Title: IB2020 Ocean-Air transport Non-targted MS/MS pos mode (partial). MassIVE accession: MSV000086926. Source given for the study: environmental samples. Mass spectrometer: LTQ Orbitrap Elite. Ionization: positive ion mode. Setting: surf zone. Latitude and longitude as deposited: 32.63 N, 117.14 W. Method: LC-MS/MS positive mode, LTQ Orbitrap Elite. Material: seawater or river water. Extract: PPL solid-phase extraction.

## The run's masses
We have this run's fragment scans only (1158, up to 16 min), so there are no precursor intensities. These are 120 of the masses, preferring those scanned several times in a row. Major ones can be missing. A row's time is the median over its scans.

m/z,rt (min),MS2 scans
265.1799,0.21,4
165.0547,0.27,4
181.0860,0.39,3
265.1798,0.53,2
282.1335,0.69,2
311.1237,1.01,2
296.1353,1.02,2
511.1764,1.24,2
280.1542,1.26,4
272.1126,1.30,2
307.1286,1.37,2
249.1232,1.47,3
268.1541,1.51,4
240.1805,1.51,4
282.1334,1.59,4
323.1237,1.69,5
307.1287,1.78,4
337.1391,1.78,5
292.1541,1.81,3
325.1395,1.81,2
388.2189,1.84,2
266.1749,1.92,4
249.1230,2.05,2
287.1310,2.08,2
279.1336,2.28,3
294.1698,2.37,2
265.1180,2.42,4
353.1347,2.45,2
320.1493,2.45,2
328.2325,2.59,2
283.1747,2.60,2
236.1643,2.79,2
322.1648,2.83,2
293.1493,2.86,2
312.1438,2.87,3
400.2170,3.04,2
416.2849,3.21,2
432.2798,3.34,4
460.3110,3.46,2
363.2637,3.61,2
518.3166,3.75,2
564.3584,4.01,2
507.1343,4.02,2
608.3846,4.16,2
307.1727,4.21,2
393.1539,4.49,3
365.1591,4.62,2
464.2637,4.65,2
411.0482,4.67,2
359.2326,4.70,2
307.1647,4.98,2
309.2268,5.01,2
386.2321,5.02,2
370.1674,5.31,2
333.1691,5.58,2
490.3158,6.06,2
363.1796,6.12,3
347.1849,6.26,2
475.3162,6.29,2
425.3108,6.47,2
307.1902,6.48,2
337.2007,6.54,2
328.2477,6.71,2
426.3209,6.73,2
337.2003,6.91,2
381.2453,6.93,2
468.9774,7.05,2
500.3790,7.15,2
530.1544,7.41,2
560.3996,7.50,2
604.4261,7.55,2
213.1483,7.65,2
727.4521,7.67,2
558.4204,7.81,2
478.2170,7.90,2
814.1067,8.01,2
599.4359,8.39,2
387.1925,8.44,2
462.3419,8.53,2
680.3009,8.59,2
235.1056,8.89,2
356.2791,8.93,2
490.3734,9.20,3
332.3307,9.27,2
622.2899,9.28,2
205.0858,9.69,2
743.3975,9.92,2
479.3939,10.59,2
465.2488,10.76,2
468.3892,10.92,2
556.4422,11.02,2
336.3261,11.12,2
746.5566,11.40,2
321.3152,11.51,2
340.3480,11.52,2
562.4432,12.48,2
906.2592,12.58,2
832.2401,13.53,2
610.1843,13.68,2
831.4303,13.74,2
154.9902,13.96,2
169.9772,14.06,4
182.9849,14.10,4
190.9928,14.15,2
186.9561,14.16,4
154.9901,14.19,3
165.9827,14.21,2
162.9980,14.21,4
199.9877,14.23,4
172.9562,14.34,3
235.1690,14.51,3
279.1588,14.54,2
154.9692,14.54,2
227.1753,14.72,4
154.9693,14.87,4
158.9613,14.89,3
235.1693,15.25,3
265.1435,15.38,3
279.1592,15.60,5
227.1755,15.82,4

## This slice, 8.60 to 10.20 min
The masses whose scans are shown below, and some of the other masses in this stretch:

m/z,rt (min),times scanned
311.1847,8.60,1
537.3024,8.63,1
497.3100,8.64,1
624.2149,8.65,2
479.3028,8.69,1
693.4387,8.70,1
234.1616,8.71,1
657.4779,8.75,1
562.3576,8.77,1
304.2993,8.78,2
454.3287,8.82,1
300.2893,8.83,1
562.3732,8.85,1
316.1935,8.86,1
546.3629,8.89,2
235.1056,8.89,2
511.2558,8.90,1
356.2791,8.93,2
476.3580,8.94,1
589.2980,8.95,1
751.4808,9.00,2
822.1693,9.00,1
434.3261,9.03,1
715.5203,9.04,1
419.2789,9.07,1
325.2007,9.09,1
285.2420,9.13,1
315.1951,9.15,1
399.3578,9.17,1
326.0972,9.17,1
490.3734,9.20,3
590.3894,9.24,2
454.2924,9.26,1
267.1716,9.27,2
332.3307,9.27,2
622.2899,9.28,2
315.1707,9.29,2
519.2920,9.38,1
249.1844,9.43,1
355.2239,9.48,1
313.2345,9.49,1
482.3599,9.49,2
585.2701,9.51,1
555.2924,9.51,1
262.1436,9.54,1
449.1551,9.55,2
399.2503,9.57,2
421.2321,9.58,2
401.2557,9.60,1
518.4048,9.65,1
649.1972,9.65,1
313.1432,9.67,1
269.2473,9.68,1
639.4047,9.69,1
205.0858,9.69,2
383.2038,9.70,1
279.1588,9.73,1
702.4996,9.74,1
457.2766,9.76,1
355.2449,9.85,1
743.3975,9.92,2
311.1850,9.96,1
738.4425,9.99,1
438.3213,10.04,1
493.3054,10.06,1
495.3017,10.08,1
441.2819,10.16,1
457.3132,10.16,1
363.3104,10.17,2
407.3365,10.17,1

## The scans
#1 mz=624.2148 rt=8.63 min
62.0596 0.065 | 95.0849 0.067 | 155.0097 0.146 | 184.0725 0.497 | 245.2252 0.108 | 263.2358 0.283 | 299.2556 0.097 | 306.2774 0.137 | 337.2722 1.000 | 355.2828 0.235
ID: Fragments with one fitting formula: 95.0849 C7H11+, 62.0596 C2H8NO+. No confident formula. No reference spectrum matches.

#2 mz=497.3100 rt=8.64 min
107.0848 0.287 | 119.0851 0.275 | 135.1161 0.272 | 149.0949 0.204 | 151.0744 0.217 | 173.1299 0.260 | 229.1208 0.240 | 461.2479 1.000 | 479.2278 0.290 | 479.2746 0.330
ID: Best ion formula, uncertain: C27H45O8+. A better scan would help confirm this.
Peak formulas, by exact mass: 229.1208 = C15H17O2+ | 151.0744 = C9H11O2+ | 149.0949 = C10H13O+ | 135.1161 = C10H15+ | 119.0851 = C9H11+ | 107.0848 = C8H11+
Possible structures for C27H44O8 [M+H]+ (probability): Pregnanediol glucuronide, CC(O)C1CCC2C3CCC4CC(OC5OC(C(=O)O)C(O)C(O)C5O)CCC4(C)C3CCC12C: 8% | muristerone a, CC(C)CCC(O)C(C)(O)C1CCC2(O)C3=CC(=O)C4(O)CC(O)C(O)CC4(C)C3C(O)CC12C: 3% | not listed: 89%

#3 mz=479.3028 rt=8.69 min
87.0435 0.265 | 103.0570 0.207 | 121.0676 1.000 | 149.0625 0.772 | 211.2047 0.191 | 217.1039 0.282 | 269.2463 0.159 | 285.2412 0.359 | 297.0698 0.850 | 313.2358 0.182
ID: Fragments with one fitting formula: 87.0435 C4H7O2+. No confident formula. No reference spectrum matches.

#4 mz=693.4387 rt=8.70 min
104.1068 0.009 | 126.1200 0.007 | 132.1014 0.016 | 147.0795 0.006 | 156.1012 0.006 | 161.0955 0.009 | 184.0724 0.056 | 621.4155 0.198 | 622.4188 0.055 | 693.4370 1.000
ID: Best ion formula, uncertain: C33H66NaO13+.
Peak formulas, by exact mass: 693.4370 = C33H66NaO13+ precursor | 621.4155 = C30H62NaO11+ loss of C3H4O2 | 161.0955 = C11H13O+
Possible structures for C33H66O13 [M+Na]+ (probability): CCCCCCCCCCOCCOCCOCCOCCOCCOCCOCCOCCOCCOCCOCCC(=O)O: 46% | not listed: 54%

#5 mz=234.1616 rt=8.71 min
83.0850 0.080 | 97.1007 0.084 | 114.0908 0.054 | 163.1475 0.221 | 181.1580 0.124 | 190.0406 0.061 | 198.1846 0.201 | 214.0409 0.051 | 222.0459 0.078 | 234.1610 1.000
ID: Best ion formula, uncertain: C12H25ClNO+.
Peak formulas, by exact mass: 234.1610 = C12H25ClNO+ precursor | 198.1846 = C12H24NO+ loss of HCl | 114.0908 = C6H12NO+ | 97.1007 = C7H13+ | 83.0850 = C6H11+

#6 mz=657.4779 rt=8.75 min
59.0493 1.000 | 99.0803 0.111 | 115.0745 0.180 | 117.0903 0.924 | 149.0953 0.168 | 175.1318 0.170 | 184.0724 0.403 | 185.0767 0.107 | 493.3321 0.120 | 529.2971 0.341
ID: Fragments with one fitting formula: 149.0953 C10H13O+, 117.0903 C6H13O2+, 115.0745 C6H11O2+, 99.0803 C6H11O+, 59.0493 C3H7O+. No confident formula. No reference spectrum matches.

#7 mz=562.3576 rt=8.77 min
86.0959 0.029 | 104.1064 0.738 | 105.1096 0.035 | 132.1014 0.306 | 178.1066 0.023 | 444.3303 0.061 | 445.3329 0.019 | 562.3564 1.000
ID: Fragments with one fitting formula: 132.1014 C6H14NO2+, 104.1064 C5H14NO+. Often a marker: 104.1064 (choline); isomers are possible. Ranked ion formulas (unconfirmed): C28H52NO10+, score 0.83. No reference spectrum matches.

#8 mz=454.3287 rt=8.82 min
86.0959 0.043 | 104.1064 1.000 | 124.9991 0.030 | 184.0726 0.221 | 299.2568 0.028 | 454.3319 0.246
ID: Likely the lipid LPC O-14:0 (C22H48NO6P, [M+H]+).
Peak formulas, by exact mass: 454.3319 = C22H49NO6P+ precursor | 184.0726 = C5H15NO4P+ | 104.1064 = C5H14NO+ | 86.0959 = C5H12N+

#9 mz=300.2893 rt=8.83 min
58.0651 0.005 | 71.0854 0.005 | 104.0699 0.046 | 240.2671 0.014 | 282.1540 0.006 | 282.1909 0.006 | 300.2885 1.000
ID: Likely formula C18H37NO2 ([M+H]+, ion C18H38NO2+).
Peak formulas, by exact mass: 300.2885 = C18H38NO2+ precursor | 240.2671 = C16H34N+ loss of C2H4O2 | 104.0699 = C4H10NO2+ | 71.0854 = C5H11+ | 58.0651 = C3H8N+
Possible structures (probability): laurcetium, CCCCCCCCCCCC[N+](C)(C)CC(=O)OCC as [M]+: 12% | methyl 2-[methyl(tetradecyl)amino]acetate, CCCCCCCCCCCCCCN(C)CC(=O)OC as [M+H]+: 7% | carboxymethyl-dimethyl-tetradecylazanium, CCCCCCCCCCCCCC[N+](C)(C)CC(=O)O as [M]+: 6% | not listed: 75%

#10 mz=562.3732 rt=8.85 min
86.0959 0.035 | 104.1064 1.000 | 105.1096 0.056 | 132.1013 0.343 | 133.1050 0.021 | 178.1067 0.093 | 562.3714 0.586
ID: [M+H]+ of C32H51NO7; a weak lead is LDGCC 22:6, CCC=CCC=CCC=CCC=CCC=CCC=CCCC(=O)OCC(O)COC(OCC[N+](C)(C)C)C(=O)[O-] or something close to it.
Peak formulas, by exact mass: 562.3714 = C32H52NO7+ precursor | 178.1067 = C7H16NO4+ | 132.1013 = C6H14NO2+ | 104.1064 = C5H14NO+

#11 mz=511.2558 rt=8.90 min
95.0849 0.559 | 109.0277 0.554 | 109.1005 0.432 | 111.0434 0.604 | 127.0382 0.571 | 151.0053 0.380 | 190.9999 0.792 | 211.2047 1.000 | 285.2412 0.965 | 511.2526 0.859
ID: A weak lead: SQMG 14:0, C23H44O11S, [M+H-H2O]+.
Peak formulas, by exact mass: 511.2526 = C23H43O10S+ precursor | 285.2412 = C17H33O3+ | 211.2047 = C14H27O+ | 190.9999 = C6H7O5S+ | 151.0053 = C4H7O4S+ | 127.0382 = C6H7O3+ | 111.0434 = C6H7O2+ | 109.1005 = C8H13+ | 109.0277 = C6H5O2+ | 95.0849 = C7H11+

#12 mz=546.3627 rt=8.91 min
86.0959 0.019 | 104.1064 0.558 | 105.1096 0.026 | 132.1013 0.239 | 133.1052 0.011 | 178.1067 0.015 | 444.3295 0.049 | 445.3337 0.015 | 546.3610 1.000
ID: Ranked ion formulas (unconfirmed): C28H52NO9+, score 0.85. Under C28H52NO9+: assigned product ions: 444.3295 C24H46NO6+, 132.1013 C6H14NO2+, 104.1064 C5H14NO+. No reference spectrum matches.

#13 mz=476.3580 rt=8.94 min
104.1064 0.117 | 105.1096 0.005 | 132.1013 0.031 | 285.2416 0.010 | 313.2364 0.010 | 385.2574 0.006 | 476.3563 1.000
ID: Best ion formula, uncertain: C25H50NO7+. A better scan would help confirm this.
Peak formulas, by exact mass: 476.3563 = C25H50NO7+ precursor | 313.2364 = C18H33O4+ | 285.2416 = C17H33O3+ | 132.1013 = C6H14NO2+ | 104.1064 = C5H14NO+
Possible structures for C25H49NO7 [M+H]+ (probability): CCCCCCCCCCCCCCC(=O)OCC(O)COC(OCC[N+](C)(C)C)C(=O)[O-]: 29% | not listed: 71%

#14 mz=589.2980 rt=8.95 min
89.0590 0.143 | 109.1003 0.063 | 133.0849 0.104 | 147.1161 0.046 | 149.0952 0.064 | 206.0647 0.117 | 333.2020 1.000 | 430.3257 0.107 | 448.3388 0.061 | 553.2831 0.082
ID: Fragments with one fitting formula: 149.0952 C10H13O+, 133.0849 C6H13O3+, 109.1003 C8H13+, 89.0590 C4H9O2+. No confident formula. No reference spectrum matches.

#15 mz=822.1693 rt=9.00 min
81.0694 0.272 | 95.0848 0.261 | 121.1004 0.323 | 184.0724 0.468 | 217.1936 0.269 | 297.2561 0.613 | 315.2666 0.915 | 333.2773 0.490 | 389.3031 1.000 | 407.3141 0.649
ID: Fragments with one fitting formula: 121.1004 C9H13+, 95.0848 C7H11+, 81.0694 C6H9+. No confident formula. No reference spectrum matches.

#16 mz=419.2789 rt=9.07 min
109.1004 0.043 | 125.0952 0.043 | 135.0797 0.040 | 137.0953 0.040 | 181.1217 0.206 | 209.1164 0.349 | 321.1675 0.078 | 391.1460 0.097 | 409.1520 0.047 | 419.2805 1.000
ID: Ranked ion formulas (unconfirmed): C25H39O5+, score 0.74. If right, neutral C25H38O5, [M+H]+. Under C25H39O5+: fragments: 321.1675 C18H25O5+, 209.1164 C12H17O3+, 181.1217 C11H17O2+, 137.0953 C9H13O+, 135.0797 C9H11O+, 125.0952 C8H13O+, 109.1004 C8H13+. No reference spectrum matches.

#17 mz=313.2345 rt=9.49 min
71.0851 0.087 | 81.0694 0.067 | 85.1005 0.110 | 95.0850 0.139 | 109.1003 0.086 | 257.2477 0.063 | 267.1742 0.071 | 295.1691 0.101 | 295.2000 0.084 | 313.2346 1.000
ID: Composition C16H34NaO4+; not identified further. This ion alone may not settle the call.

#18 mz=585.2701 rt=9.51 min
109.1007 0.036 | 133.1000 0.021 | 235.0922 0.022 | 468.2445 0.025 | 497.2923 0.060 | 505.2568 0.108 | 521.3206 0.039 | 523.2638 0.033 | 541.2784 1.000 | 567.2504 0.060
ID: Likely formula C33H36N4O6 ([M+H]+, ion C33H37N4O6+). A better scan would help confirm this.
Peak formulas, by exact mass: 541.2784 = C32H37N4O4+ loss of CO2

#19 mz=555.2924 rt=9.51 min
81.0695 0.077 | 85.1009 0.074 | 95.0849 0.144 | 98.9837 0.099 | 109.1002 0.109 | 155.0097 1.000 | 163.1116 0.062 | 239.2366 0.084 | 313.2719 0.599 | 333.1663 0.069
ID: Likely the lipid LPI 16:0 (C25H49O12P, [M+H-H2O]+).
Peak formulas, by exact mass: 333.1663 = C12H30O8P+ | 313.2719 = C19H37O3+ | 239.2366 = C16H31O+ | 163.1116 = C11H15O+ | 155.0097 = C3H8O5P+ | 109.1002 = C8H13+ | 98.9837 = H4O4P+ | 95.0849 = C7H11+ | 85.1009 = C6H13+ | 81.0695 = C6H9+

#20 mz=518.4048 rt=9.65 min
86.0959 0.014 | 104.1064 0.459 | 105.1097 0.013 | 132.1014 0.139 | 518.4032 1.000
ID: [M+H]+ of C28H55NO7; a weak lead is LDGCC 18:0, CCCCCCCCCCCCCCCCCC(=O)OCC(O)COC(OCC[N+](C)(C)C)C(=O)[O-] or something close to it.
Peak formulas, by exact mass: 518.4032 = C28H56NO7+ precursor | 132.1014 = C6H14NO2+ | 104.1064 = C5H14NO+

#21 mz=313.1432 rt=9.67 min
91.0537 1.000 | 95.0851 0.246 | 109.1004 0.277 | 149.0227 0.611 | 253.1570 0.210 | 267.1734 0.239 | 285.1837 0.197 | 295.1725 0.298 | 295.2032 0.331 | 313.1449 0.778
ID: [M+H]+ of C19H20O4; a weak lead is Benzyl butyl phthalate, CCCCOC(=O)c1ccccc1C(=O)OCc1ccccc1 or something close to it.
Peak formulas, by exact mass: 313.1449 = C19H21O4+ precursor | 149.0227 = C8H5O3+ | 109.1004 = C8H13+ | 95.0851 = C7H11+ | 91.0537 = C7H7+

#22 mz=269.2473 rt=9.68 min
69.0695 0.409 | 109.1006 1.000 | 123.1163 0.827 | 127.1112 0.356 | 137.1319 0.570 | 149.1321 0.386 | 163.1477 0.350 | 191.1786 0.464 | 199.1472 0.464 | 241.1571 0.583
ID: Likely formula C17H32O2 ([M+H]+, ion C17H33O2+).
Peak formulas, by exact mass: 191.1786 = C14H23+ | 137.1319 = C10H17+ | 127.1112 = C8H15O+ | 123.1163 = C9H15+ | 109.1006 = C8H13+ | 69.0695 = C5H9+
Possible structures for C17H32O2 [M+H]+ (probability): CC(O)CC1C(C)(O)CCC2C(C)(C)CCCC21C: 12% | CC1CC(C)(C)C2CCC(C)(O)C(CCO)C2(C)C1: 3% | not listed: 85%

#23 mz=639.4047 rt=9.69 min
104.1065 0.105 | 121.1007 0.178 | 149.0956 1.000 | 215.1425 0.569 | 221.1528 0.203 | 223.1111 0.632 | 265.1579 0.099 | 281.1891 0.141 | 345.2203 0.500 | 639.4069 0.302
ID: Best ion formula, uncertain: C42H55O5+.
Peak formulas, by exact mass: 639.4069 = C42H55O5+ precursor | 345.2203 = C25H29O+ | 281.1891 = C20H25O+ | 265.1579 = C19H21O+ | 223.1111 = C16H15O+ | 221.1528 = C14H21O2+ | 215.1425 = C15H19O+ | 149.0956 = C10H13O+ | 121.1007 = C9H13+

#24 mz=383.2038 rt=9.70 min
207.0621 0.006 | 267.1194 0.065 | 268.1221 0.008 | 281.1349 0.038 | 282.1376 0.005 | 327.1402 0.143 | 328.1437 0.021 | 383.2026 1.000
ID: Likely Tributyl citrate, CCCCOC(=O)CC(O)(CC(=O)OCCCC)C(=O)OCCCC (C18H32O7, [M+Na]+). Class: Carboxylic acids and derivatives.
Peak formulas, by exact mass: 383.2026 = C18H32NaO7+ precursor | 327.1402 = C14H24NaO7+ loss of C4H8 | 281.1349 = C13H22NaO5+ | 267.1194 = C12H20NaO5+ | 207.0621 = C9H12NaO4+
Possible structures for C18H32O7 [M+Na]+ (probability): Tributyl citrate, CCCCOC(=O)CC(O)(CC(=O)OCCCC)C(=O)OCCCC: 86% | tris(2-methylpropyl) 2-hydroxypropane-1,2,3-tricarboxylate, CC(C)COC(=O)CC(O)(CC(=O)OCC(C)C)C(=O)OCC(C)C: 6% | not listed: 8%

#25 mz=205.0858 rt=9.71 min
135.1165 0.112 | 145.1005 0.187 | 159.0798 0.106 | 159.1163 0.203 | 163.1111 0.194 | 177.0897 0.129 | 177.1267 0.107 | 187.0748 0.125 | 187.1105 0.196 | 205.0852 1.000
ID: Best ion formula, uncertain: C12H13O3+. Possibly formed in the source.

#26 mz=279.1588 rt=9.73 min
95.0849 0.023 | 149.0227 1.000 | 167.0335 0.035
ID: Likely formula C16H22O4 ([M+H]+, ion C16H23O4+).
Peak formulas, by exact mass: 149.0227 = C8H5O3+

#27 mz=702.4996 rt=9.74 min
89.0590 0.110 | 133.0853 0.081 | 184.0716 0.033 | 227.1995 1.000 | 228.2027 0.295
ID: [M+NH4]+ of C34H68O13; probably CCCCCCCCCCCC(=O)OCCOCCOCCOCCOCCOCCOCCOCCOCCOCCOCCO or a near isomer.
Peak formulas, by exact mass: 227.1995 = C14H27O2+ | 133.0853 = C6H13O3+ | 89.0590 = C4H9O2+

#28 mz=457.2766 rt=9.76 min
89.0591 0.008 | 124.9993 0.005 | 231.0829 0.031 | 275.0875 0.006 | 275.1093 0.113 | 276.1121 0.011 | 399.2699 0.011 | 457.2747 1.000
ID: [M+Na]+ of C22H42O8; probably CCCCCCCCCCCC(=O)OCCOCCOCCOCCOCC(=O)O or a near isomer.
Peak formulas, by exact mass: 457.2747 = C22H42NaO8+ precursor | 399.2699 = C20H40NaO6+ loss of C2H2O2 | 275.1093 = C10H20NaO7+ | 231.0829 = C8H16NaO6+ | 89.0591 = C4H9O2+

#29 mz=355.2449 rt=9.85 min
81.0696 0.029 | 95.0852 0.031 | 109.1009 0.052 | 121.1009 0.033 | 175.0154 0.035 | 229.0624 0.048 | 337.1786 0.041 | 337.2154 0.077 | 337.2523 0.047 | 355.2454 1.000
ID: Fragments with one fitting formula: 121.1009 C9H13+, 109.1009 C8H13+, 95.0852 C7H11+, 81.0696 C6H9+. No confident formula. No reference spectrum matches.

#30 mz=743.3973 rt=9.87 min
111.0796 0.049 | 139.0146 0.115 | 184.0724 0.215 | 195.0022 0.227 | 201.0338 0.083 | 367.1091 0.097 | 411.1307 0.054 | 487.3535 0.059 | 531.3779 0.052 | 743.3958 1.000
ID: Fragments with one fitting formula: 111.0796 C7H11O+. No confident formula. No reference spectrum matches.

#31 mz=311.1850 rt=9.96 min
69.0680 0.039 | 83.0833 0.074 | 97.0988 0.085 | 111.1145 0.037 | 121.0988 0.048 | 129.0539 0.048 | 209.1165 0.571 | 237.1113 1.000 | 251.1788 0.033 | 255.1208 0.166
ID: Best ion formula, uncertain: C17H27O5+. A better scan would help confirm this.
Peak formulas, by exact mass: 255.1208 = C13H19O5+ loss of C4H8 | 237.1113 = C13H17O4+ loss of C4H10O | 209.1165 = C12H17O3+ | 129.0539 = C6H9O3+

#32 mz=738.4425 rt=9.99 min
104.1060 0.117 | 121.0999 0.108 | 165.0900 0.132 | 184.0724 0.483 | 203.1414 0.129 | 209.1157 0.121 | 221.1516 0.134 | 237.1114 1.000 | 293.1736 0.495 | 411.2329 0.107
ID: Fragments with one fitting formula: 104.1060 C5H14NO+. No confident formula. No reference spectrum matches.

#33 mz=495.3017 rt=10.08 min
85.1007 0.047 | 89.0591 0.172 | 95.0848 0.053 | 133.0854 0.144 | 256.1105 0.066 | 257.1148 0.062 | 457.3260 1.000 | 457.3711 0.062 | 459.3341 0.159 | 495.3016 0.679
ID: Fragments with one fitting formula: 133.0854 C6H13O3+, 95.0848 C7H11+, 89.0591 C4H9O2+. Often a marker: 89.0591 (polyethylene glycol unit); isomers are possible. No confident formula. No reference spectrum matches.

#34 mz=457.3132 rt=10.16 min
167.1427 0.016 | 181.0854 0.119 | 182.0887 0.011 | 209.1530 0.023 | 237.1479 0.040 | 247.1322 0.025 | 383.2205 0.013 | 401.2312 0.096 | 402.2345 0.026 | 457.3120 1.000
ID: Fragments with one fitting formula: 167.1427 C11H19O+. No confident formula. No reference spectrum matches.

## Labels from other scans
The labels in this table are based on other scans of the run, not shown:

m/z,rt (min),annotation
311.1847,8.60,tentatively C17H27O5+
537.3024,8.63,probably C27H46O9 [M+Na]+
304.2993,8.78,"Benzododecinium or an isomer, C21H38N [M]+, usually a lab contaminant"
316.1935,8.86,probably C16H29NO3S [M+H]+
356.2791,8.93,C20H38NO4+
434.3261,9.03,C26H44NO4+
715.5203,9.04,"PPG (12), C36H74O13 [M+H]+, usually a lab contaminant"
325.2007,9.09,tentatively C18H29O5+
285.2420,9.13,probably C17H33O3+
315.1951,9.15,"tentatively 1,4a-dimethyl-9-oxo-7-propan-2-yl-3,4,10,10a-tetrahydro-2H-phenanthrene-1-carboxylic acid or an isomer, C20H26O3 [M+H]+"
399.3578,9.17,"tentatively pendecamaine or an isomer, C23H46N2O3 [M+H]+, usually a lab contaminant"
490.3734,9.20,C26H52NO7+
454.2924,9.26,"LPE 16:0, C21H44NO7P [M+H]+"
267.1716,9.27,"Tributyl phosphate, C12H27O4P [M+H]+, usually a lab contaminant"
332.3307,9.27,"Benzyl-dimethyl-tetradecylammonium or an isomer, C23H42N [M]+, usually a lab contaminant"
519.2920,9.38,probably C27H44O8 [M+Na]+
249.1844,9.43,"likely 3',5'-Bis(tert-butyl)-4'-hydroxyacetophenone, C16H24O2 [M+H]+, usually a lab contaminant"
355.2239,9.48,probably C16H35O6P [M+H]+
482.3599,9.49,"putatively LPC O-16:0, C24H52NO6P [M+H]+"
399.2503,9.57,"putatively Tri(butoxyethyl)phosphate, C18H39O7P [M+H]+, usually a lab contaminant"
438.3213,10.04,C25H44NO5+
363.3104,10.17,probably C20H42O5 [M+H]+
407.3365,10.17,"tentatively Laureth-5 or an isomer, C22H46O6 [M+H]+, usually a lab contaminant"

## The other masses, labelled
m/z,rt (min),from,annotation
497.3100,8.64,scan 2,tentatively C27H45O8+
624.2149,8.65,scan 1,unlabelled
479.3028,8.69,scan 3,unlabelled
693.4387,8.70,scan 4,tentatively C33H66NaO13+
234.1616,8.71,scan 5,tentatively C12H25ClNO+
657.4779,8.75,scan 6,unlabelled
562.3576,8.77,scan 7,unlabelled
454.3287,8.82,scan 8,"likely LPC O-14:0, C22H48NO6P [M+H]+"
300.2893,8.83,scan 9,probably C18H37NO2 [M+H]+
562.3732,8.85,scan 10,"tentatively LDGCC 22:6 or an isomer, C32H51NO7 [M+H]+"
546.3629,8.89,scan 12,unlabelled
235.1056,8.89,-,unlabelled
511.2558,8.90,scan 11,"tentatively SQMG 14:0, C23H44O11S [M+H-H2O]+"
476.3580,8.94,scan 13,tentatively C25H50NO7+
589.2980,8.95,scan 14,unlabelled
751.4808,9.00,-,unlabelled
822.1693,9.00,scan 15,unlabelled
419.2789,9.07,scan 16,unlabelled
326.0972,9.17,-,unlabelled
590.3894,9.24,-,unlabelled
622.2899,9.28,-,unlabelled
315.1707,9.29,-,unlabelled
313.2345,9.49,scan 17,probably C16H34NaO4+
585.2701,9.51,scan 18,probably C33H36N4O6 [M+H]+
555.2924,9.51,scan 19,"likely LPI 16:0, C25H49O12P [M+H-H2O]+"
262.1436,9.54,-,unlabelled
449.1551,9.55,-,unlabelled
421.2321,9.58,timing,"probably [M+Na]+ of the molecule that gives 399.2503 (putatively Tri(butoxyethyl)phosphate), usually a lab contaminant"
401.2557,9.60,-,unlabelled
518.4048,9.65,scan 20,"tentatively LDGCC 18:0 or an isomer, C28H55NO7 [M+H]+"
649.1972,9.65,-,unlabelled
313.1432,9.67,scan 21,"tentatively Benzyl butyl phthalate or an isomer, C19H20O4 [M+H]+, usually a lab contaminant"
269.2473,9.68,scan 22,probably C17H32O2 [M+H]+
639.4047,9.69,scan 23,tentatively C42H55O5+
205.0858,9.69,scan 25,tentatively C12H13O3+
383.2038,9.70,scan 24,"likely Tributyl citrate, C18H32O7 [M+Na]+, usually a lab contaminant"
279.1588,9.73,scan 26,probably C16H22O4 [M+H]+
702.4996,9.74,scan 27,"likely CCCCCCCCCCCC(=O)OCCOCCOCCOCCOCCOCCOCCOCCOCCOCCOCCO or an isomer, C34H68O13 [M+NH4]+, usually a lab contaminant"
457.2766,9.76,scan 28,"likely CCCCCCCCCCCC(=O)OCCOCCOCCOCCOCC(=O)O or an isomer, C22H42O8 [M+Na]+, usually a lab contaminant"
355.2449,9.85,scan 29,unlabelled
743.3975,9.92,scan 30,unlabelled
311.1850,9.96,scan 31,tentatively C17H27O5+
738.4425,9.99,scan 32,unlabelled
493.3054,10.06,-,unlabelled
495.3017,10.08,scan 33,unlabelled
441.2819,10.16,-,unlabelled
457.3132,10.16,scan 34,unlabelled

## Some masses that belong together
- At 9.57 min, 2 masses probably come from one molecule, putatively Tri(butoxyethyl)phosphate (C18H39O7P), usually a lab contaminant: 399.2503 [M+H]+ and 421.2321 [M+Na]+.